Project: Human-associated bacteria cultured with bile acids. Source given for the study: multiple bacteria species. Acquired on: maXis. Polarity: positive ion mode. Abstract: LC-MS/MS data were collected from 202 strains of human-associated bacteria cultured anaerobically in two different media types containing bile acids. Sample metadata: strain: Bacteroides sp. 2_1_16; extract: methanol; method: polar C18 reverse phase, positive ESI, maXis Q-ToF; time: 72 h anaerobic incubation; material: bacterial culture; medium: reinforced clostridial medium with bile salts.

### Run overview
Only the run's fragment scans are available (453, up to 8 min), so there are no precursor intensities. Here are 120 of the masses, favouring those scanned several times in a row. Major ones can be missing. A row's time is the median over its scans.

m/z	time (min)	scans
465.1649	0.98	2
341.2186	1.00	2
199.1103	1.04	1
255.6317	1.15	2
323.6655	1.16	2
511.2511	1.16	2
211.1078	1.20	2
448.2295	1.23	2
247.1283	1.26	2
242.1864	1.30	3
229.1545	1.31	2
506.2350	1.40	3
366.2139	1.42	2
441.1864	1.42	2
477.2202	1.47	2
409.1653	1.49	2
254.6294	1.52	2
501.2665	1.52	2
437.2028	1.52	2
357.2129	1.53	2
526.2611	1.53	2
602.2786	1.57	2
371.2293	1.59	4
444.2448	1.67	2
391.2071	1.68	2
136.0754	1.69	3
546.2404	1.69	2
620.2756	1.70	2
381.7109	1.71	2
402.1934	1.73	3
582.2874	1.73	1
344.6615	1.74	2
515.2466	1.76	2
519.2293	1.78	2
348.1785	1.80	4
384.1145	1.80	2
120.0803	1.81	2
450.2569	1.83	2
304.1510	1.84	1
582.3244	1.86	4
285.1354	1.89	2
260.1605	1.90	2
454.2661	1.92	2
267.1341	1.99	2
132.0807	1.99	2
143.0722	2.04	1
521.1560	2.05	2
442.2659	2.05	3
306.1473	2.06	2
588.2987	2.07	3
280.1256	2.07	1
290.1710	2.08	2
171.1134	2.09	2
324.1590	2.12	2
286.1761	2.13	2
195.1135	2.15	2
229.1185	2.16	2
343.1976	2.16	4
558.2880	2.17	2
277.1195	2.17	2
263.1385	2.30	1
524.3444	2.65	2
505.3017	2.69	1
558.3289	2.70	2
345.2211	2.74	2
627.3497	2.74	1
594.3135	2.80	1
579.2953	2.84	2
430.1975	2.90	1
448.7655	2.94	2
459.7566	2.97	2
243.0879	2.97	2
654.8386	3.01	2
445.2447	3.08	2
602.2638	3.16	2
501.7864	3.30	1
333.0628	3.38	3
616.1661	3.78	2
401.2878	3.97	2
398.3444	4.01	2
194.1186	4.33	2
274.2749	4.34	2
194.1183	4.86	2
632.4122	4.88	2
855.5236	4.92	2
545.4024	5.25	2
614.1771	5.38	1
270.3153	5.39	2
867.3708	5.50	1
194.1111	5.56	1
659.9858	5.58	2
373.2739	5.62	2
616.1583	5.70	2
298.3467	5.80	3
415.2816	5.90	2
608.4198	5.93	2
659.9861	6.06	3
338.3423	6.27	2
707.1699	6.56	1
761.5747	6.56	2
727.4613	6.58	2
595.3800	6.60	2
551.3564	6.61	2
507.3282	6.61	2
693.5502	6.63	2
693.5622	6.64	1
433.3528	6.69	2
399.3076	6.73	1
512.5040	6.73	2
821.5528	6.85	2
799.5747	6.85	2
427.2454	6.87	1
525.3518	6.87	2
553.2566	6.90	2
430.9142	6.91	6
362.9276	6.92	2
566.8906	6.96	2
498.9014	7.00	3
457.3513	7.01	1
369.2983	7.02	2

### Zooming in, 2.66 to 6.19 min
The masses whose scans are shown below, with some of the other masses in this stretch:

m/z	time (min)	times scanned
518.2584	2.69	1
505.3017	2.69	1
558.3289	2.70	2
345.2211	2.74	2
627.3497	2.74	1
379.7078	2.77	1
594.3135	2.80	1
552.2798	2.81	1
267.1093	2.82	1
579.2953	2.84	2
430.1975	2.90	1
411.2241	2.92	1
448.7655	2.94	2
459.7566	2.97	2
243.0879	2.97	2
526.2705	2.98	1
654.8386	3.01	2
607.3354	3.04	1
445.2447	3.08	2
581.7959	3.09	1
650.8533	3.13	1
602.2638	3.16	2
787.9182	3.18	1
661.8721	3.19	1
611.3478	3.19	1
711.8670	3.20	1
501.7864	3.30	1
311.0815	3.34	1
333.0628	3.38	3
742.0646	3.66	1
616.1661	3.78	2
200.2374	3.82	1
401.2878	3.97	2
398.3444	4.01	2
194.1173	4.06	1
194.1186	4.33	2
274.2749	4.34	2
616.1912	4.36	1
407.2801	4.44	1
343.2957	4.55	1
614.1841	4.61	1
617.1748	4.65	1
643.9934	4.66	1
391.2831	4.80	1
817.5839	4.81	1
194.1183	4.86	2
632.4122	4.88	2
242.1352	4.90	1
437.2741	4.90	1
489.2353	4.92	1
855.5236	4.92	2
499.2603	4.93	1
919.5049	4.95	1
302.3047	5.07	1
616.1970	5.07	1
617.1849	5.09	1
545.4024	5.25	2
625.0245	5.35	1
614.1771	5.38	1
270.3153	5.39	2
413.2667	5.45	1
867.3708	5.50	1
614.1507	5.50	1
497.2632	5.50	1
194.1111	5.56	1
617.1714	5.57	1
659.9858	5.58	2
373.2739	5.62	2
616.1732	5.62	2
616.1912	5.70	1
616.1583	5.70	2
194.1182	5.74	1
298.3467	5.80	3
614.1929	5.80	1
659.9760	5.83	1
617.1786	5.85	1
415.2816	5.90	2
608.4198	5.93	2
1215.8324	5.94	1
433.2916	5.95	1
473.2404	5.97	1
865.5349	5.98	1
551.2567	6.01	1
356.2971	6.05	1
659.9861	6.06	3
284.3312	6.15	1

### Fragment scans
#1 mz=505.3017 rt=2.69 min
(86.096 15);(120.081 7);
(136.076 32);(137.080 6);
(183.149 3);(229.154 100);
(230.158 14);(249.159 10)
Tentatively CCC(C)C(NC(=O)C1CCCN1C(=O)C(NC(=O)C(N)Cc1ccc(O)cc1)C(C)CC)C(=O)O or a related isomer (C26H40N4O6, [M+H]+).
Peaks:
m/z 86.096 C5H12N+
m/z 120.081 C8H10N+
m/z 136.076 C8H10NO+
m/z 229.154 C11H21N2O3+
m/z 249.159 C14H21N2O2+
Structure candidates for C26H40N4O6 [M+H]+, most likely first:
CCC(C)C(NC(=O)C1CCCN1C(=O)C(NC(=O)C(N)Cc1ccc(O)cc1)C(C)CC)C(=O)O 38%
CCC(C)C(NC(=O)C1CCCN1C(=O)C(CC(C)C)NC(=O)C(N)Cc1ccc(O)cc1)C(=O)O (in silico) 3%
CCC(C)C(NC(=O)C(N)Cc1ccc(O)cc1)C(=O)N1CCCC1C(=O)NC(CC(C)C)C(=O)O (in silico) 3%
something else 56%

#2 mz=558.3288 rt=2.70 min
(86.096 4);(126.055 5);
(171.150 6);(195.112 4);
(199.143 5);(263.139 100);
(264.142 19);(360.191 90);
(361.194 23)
Likely CC(C)C(N)C(=O)NC(C(=O)N1CCCC1C(=O)N1CCCC1C(=O)NC(Cc1ccccc1)C(=O)O)C(C)C or a close isomer (C29H43N5O6, [M+H]+). Class: Polypeptides.
Peaks:
m/z 126.055 C6H8NO2+
m/z 171.150 C9H19N2O+
m/z 195.112 C10H15N2O2+
m/z 263.139 C14H19N2O3+
m/z 360.191 C19H26N3O4+

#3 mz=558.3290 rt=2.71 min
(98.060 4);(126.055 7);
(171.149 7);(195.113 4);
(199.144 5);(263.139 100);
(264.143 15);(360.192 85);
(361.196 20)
Likely CC(C)C(N)C(=O)NC(C(=O)N1CCCC1C(=O)N1CCCC1C(=O)NC(Cc1ccccc1)C(=O)O)C(C)C or a close isomer (C29H43N5O6, [M+H]+). Class: Polypeptides.
Peaks:
m/z 126.055 C6H8NO2+
m/z 171.149 C9H19N2O+
m/z 195.113 C10H15N2O2+
m/z 199.144 C10H19N2O2+
m/z 263.139 C14H19N2O3+
m/z 360.192 C19H26N3O4+

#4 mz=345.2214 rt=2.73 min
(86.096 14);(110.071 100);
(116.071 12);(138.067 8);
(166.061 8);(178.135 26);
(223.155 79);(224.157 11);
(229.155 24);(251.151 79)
Likely magnesium adduct ion: MgC13H34N2O5Na+.

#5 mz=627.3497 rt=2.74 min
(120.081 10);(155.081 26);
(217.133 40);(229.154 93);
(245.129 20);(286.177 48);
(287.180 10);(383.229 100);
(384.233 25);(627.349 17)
Likely Isoleucine, L-prolyl-phenylalanyl-prolylglycyl-prolyl-, CCC(C)C(NC(=O)C1CCCN1C(=O)CNC(=O)C1CCCN1C(=O)C(Cc1ccccc1)NC(=O)C1CCCN1)C(=O)O or a close isomer (C32H46N6O7, [M+H]+). Class: Polypeptides.
Peaks:
m/z 120.081 C8H10N+
m/z 155.081 C7H11N2O2+
m/z 217.133 C13H17N2O+
m/z 229.154 C11H21N2O3+
m/z 245.129 C14H17N2O2+
m/z 286.177 C13H24N3O4+
m/z 383.229 C18H31N4O5+
m/z 627.349 C32H47N6O7+ (precursor)

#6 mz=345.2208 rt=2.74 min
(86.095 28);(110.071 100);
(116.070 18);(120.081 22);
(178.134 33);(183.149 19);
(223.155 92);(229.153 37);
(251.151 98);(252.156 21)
Likely magnesium adduct ion: MgC13H34N2O5Na+.

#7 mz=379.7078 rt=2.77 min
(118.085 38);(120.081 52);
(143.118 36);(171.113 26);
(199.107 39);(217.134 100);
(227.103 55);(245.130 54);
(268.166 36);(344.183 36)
Fragments with one fitting formula: 120.081 C8H10N+, 118.085 C5H12NO2+. Possible markers: 120.081 (phenylalanine immonium). Formula: undetermined. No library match.

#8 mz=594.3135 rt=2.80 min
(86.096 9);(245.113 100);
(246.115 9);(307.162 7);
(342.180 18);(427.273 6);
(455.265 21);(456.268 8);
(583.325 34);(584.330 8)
Fragments with one fitting formula: 86.096 C5H12N+. Formula: undetermined. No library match.

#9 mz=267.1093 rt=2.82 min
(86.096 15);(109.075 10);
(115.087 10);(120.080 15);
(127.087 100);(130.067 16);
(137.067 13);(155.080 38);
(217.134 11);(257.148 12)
Likely formula C11H14N4O4 ([M+H]+, ion C11H15N4O4+).
Peaks:
m/z 86.096 C5H12N+
m/z 109.075 C6H9N2+
m/z 115.087 C5H11N2O+
m/z 120.080 C8H10N+
m/z 127.087 C6H11N2O+

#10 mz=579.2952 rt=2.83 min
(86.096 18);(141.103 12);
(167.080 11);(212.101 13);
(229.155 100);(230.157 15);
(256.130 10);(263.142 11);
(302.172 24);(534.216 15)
Fragments with one fitting formula: 141.103 C7H13N2O+, 86.096 C5H12N+. Possible markers: 86.096 (leucine or isoleucine immonium). Formula: undetermined. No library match.

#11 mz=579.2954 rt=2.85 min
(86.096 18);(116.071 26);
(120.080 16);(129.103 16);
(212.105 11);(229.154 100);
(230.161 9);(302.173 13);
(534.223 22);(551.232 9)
Fragments with one fitting formula: 129.103 C6H13N2O+, 116.071 C5H10NO2+, 86.096 C5H12N+. Possible markers: 86.096 (leucine or isoleucine immonium). Formula: undetermined. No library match.

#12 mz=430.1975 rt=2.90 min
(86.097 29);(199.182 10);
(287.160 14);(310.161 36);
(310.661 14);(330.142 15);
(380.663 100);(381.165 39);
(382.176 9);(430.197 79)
Fragments with one fitting formula: 86.097 C5H12N+. Possible markers: 86.097 (leucine or isoleucine immonium). Formula: undetermined. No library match.

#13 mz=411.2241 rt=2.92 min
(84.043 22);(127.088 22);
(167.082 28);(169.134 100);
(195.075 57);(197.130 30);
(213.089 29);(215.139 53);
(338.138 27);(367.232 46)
Ion formula probably C19H31N4O6+. A better scan would help confirm this.
Peaks:
m/z 127.088 C6H11N2O+
m/z 167.082 C8H11N2O2+
m/z 169.134 C9H17N2O+
m/z 213.089 C12H11N3O+•
m/z 215.139 C10H19N2O3+
m/z 367.232 C18H31N4O4+ (loss of CO2)

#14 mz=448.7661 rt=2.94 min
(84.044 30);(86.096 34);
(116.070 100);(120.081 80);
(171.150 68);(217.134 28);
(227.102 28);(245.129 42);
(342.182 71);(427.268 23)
Fragments with one fitting formula: 171.150 C9H19N2O+, 120.081 C8H10N+, 116.070 C5H10NO2+, 86.096 C5H12N+, 84.044 C4H6NO+. Possible markers: 120.081 (phenylalanine immonium), 86.096 (leucine or isoleucine immonium), 84.044 (glutamate or glutamine fragment). Formula: undetermined. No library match.

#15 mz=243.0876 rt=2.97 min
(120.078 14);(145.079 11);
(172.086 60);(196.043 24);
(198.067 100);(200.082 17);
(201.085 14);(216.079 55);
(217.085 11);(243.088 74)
[M+H]+ of C12H10N4O2; best candidate, uncertain: lumichrome, Cc1cc2nc3[nH]c(=O)[nH]c(=O)c3nc2cc1C. Class: Pteridines and derivatives. A better scan would help confirm this.
Peaks:
m/z 172.086 C10H10N3+ (loss of C2HNO2)
m/z 198.067 C11H8N3O+ (loss of CH3NO)
m/z 200.082 C11H10N3O+ (loss of HNCO)
m/z 243.088 C12H11N4O2+ (precursor)
Structure candidates for C12H10N4O2 [M+H]+, most likely first:
lumichrome, Cc1cc2nc3[nH]c(=O)[nH]c(=O)c3nc2cc1C 52%
something else 48%

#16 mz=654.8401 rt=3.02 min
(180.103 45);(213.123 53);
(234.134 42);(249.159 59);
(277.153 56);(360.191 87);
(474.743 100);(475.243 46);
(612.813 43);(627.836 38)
Formula: undetermined. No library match.

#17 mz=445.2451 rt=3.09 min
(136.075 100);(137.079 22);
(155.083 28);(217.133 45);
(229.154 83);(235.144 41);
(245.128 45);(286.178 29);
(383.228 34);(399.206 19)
Ranked ion formulas (unconfirmed): C23H33N4O5+ 0.19. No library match.

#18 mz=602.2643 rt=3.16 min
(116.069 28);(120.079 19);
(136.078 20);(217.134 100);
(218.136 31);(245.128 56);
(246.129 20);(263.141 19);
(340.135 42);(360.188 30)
Likely formula C29H39N5O7S ([M+H]+, ion C29H40N5O7S+). A better scan would help confirm this.
Peaks:
m/z 217.134 C13H17N2O+
m/z 245.128 C14H17N2O2+
m/z 360.188 C14H26N5O6+
Structure candidates for C29H39N5O7S [M+H]+, most likely first:
CSCCC(NC(=O)C1CCC(=O)N1)C(=O)N1CCCC1C(=O)NC(Cc1ccccc1)C(=O)N1CCCC1C(=O)O (in silico) 20%
something else 80%

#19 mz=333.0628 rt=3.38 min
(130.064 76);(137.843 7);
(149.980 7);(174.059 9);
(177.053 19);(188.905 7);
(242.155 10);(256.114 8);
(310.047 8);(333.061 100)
Composition C12H14N4NaO4S+; not identified further. This ion alone may not settle the call.

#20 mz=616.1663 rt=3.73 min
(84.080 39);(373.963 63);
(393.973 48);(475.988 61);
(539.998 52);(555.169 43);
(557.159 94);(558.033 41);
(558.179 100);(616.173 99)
Fragments with one fitting formula: 84.080 C5H10N+. Possible markers: 84.080 (lysine or pipecolate immonium). Formula: undetermined. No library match.

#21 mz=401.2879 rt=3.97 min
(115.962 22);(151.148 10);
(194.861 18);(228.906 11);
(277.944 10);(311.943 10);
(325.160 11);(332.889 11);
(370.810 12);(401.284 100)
Fragments with one fitting formula: 151.148 C11H19+. Formula: undetermined. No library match.

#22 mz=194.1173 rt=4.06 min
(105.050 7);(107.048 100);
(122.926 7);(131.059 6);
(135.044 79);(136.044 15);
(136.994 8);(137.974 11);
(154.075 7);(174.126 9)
Composition C11H16NO2+; not identified further. A better scan would help confirm this.

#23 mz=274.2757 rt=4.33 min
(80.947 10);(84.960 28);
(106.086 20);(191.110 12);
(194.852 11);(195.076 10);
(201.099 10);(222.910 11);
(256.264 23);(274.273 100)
Composition C16H36NO2+; not identified further. A better scan would help confirm this.

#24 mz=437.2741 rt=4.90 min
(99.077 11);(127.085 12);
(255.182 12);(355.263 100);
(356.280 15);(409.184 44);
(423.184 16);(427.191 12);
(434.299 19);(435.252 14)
Ion formula probably C25H41O4S+. A better scan would help confirm this. Much of the strong signal is not assigned to this ion.

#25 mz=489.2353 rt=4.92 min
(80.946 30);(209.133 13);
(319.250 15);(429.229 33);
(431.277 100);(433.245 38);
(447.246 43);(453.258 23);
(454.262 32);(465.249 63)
Neutral losses: HCl to 453.258. Formula: undetermined. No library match.

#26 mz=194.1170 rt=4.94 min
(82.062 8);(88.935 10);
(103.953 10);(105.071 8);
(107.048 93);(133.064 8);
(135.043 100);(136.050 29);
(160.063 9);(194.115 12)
Composition C11H16NO2+; not identified further. A better scan would help confirm this.

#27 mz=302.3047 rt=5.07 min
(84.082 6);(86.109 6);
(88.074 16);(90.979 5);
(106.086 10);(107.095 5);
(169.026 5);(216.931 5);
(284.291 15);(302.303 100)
Fragments with one fitting formula: 106.086 C4H12NO2+. Formula: undetermined. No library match.

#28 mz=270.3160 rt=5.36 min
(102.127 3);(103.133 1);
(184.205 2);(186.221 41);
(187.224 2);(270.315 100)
Composition C18H40N+; not identified further. A better scan would help confirm this.
Peaks:
m/z 102.127 C6H16N+
m/z 186.221 C12H28N+ (loss of C6H12)
m/z 270.315 C18H40N+ (precursor)

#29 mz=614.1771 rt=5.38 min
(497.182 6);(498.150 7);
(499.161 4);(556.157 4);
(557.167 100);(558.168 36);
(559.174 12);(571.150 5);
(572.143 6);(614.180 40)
Ion formula probably C30H28ClF3N5O4+. A better scan would help confirm this.
Peaks:
m/z 557.167 C29H27ClF3N3O3+•
m/z 614.180 C30H28ClF3N5O4+ (precursor)
Structure candidates for C30H27ClF3N5O4 [M+H]+, most likely first:
COC(=O)Nc1ccc2c(c1)NC(=O)CCCCC(c1ccc(-c3c(C(F)F)ccc(Cl)c3F)c[n+]1[O-])c1nc-2c(C)[nH]1 21%
something else 79%

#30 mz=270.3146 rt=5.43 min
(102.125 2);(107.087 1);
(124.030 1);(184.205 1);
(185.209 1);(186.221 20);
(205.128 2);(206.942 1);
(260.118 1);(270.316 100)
Composition C18H40N+; not identified further. A better scan would help confirm this.
Peaks:
m/z 186.221 C12H28N+ (loss of C6H12)
m/z 270.316 C18H40N+ (precursor)

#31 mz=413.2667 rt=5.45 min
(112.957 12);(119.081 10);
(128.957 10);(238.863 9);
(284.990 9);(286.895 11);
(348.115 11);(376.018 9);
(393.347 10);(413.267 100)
Ion formula probably C24H38NaO4+. A better scan would help confirm this.

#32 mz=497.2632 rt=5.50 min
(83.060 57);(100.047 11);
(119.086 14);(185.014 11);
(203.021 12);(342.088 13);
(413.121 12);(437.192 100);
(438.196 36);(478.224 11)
Fragments with one fitting formula: 119.086 C9H11+, 83.060 C4H7N2+. Formula: undetermined. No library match.

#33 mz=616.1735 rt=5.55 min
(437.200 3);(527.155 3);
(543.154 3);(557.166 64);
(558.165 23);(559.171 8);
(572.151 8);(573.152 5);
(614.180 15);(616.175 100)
Ranked ion formulas (unconfirmed): C30H29F3N3O6S+ 0.25. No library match.

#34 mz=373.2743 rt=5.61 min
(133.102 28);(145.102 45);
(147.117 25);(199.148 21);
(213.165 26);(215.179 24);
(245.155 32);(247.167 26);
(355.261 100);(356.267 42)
Fragments with one fitting formula: 147.117 C11H15+, 145.102 C11H13+. Formula: undetermined. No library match.

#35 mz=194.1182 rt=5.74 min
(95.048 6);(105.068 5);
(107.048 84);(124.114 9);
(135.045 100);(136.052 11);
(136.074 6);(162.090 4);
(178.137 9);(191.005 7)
Composition C11H16NO2+; not identified further. A better scan would help confirm this.
Peaks:
m/z 135.045 C8H7O2+ (loss of C3H9N)
m/z 136.052 C8H8O2+•
Structure candidates for C11H16NO2 [M]+, most likely first:
(4-carboxyphenyl)methyl-trimethylazanium, C[N+](C)(C)Cc1ccc(C(=O)O)cc1 24%
something else 76%

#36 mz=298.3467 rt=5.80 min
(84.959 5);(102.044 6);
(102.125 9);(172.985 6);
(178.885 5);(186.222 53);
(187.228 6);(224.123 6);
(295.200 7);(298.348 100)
Ion formula probably C20H44N+.
Peaks:
m/z 186.222 C12H28N+
m/z 298.348 C20H44N+ (precursor)

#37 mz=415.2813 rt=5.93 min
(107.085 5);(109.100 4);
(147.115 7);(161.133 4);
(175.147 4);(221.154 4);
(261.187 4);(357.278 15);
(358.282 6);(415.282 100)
Likely Deoxycholic acid, CC(CCC(=O)O)C1CCC2C3CCC4CC(O)CCC4(C)C3CC(O)C12C or a close isomer (C24H40O4, [M+Na]+). Class: Steroids and steroid derivatives. A better scan would help confirm this.
Peaks:
m/z 107.085 C8H11+
m/z 161.133 C12H17+
m/z 221.154 C14H21O2+
m/z 415.282 C24H40NaO4+ (precursor)
Structure candidates for C24H40O4 [M+Na]+, most likely first:
Deoxycholic acid, CC(CCC(=O)O)C1CCC2C3CCC4CC(O)CCC4(C)C3CC(O)C12C 43%
CC(CCC(=O)O)C1CCC2C3CCC4CC(O)CCC4(C)C3C(O)CC12C 8%
CC(CCC(=O)O)C1CC(O)C2C3CCC4CC(O)CCC4(C)C3CCC12C 6%
3beta,4beta-Dihydroxy-5beta-cholan-24-oic acid, CC(CCC(=O)O)C1CCC2C3CCC4C(O)C(O)CCC4(C)C3CCC12C 5%
CC(CCC(=O)O)C1CCC2C3CCC4(O)CC(O)CCC4(C)C3CCC12C 5%
something else 33%

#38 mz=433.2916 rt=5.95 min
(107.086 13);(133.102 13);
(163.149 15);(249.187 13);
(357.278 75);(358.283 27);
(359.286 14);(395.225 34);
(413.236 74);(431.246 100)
Ion formula probably C24H42NaO5+. This ion alone may not settle the call. Much of the strong signal is not assigned to this ion.

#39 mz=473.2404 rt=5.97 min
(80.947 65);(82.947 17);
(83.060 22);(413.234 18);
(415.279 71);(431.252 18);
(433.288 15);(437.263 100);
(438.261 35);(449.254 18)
Neutral losses: HCl to 437.263. Fragments with one fitting formula: 83.060 C4H7N2+. Formula: undetermined. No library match.

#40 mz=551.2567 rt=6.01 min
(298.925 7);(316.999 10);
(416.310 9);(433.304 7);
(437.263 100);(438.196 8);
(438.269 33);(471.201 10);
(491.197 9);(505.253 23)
Neutral losses: CH2O2 to 505.253. Ranked ion formulas (unconfirmed): C31H39N2O5S+ 0.10. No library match.

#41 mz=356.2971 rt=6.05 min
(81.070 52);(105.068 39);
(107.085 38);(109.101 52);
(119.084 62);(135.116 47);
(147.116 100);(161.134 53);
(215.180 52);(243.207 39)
Ion formula probably C24H38NO+. A better scan would help confirm this.

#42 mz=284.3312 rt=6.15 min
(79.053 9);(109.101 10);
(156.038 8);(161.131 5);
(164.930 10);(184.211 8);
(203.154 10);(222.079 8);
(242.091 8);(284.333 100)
Ion formula probably C19H42N+. A better scan would help confirm this.

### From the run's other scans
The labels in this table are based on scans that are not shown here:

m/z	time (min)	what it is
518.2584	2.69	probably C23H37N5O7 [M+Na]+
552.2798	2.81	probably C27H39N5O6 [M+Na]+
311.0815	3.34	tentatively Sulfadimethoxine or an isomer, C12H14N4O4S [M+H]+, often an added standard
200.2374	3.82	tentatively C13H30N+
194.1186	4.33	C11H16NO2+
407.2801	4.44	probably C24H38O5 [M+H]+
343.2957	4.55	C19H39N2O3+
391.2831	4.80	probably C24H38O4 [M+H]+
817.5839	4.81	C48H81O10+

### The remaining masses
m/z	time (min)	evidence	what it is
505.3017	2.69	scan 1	tentatively CCC(C)C(NC(=O)C1CCCN1C(=O)C(NC(=O)C(N)Cc1ccc(O)cc1)C(C)CC)C(=O)O or an isomer, C26H40N4O6 [M+H]+
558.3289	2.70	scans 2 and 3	likely CC(C)C(N)C(=O)NC(C(=O)N1CCCC1C(=O)N1CCCC1C(=O)NC(Cc1ccccc1)C(=O)O)C(C)C or an isomer, C29H43N5O6 [M+H]+
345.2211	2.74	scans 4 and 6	probably a magnesium adduct ion
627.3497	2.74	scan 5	likely Isoleucine, L-prolyl-phenylalanyl-prolylglycyl-prolyl- or an isomer, C32H46N6O7 [M+H]+
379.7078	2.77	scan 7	unknown
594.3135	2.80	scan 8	unknown
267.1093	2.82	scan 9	probably C11H14N4O4 [M+H]+
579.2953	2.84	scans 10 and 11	unknown
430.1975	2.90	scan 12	unknown
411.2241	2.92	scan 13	tentatively C19H31N4O6+
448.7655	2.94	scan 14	unknown
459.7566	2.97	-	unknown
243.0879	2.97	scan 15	tentatively lumichrome, C12H10N4O2 [M+H]+
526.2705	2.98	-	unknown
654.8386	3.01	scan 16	unknown
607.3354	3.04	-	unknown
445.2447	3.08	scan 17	unknown
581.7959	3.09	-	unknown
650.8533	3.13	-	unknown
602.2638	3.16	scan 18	probably C29H39N5O7S [M+H]+
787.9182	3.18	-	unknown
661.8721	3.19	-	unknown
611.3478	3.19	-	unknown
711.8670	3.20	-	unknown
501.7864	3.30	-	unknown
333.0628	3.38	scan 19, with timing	probably [M+Na]+ of the molecule that gives 311.0815 (tentatively Sulfadimethoxine or an isomer), often an added standard
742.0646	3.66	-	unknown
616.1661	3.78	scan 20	unknown
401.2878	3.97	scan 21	unknown
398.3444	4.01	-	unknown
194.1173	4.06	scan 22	probably C11H16NO2+
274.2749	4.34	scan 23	probably C16H36NO2+
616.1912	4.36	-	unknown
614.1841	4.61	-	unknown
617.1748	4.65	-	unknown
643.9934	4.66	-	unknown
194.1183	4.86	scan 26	probably C11H16NO2+
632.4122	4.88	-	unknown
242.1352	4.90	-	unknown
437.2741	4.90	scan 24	tentatively C25H41O4S+ (the spectrum may be mixed)
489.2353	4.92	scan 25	unknown
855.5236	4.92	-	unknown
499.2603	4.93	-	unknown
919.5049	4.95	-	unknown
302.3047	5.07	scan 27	unknown
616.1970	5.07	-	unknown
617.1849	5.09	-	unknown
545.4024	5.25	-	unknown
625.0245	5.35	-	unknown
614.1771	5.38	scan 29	tentatively C30H28ClF3N5O4+
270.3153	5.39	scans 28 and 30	probably C18H40N+
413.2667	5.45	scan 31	tentatively C24H38NaO4+
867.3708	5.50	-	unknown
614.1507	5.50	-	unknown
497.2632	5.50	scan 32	unknown
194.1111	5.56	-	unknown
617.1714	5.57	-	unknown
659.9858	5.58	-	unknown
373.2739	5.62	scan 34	unknown
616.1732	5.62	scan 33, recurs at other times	unknown (perhaps background, or a peak's tail)
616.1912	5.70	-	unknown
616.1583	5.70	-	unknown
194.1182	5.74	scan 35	probably C11H16NO2+
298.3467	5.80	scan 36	tentatively C20H44N+
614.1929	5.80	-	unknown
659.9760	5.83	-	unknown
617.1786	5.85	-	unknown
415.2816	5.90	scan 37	likely Deoxycholic acid or an isomer, C24H40O4 [M+Na]+
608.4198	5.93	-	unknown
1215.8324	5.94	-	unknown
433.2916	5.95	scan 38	tentatively C24H42NaO5+ (the spectrum may be mixed)
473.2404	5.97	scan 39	unknown
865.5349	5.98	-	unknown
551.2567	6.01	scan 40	unknown
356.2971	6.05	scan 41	tentatively C24H38NO+
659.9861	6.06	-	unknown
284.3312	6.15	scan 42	tentatively C19H42N+

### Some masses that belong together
- At 3.34 min, 2 masses probably come from one molecule, tentatively Sulfadimethoxine or an isomer (C12H14N4O4S), often an added standard: 311.0815 [M+H]+ and 333.0628 [M+Na]+.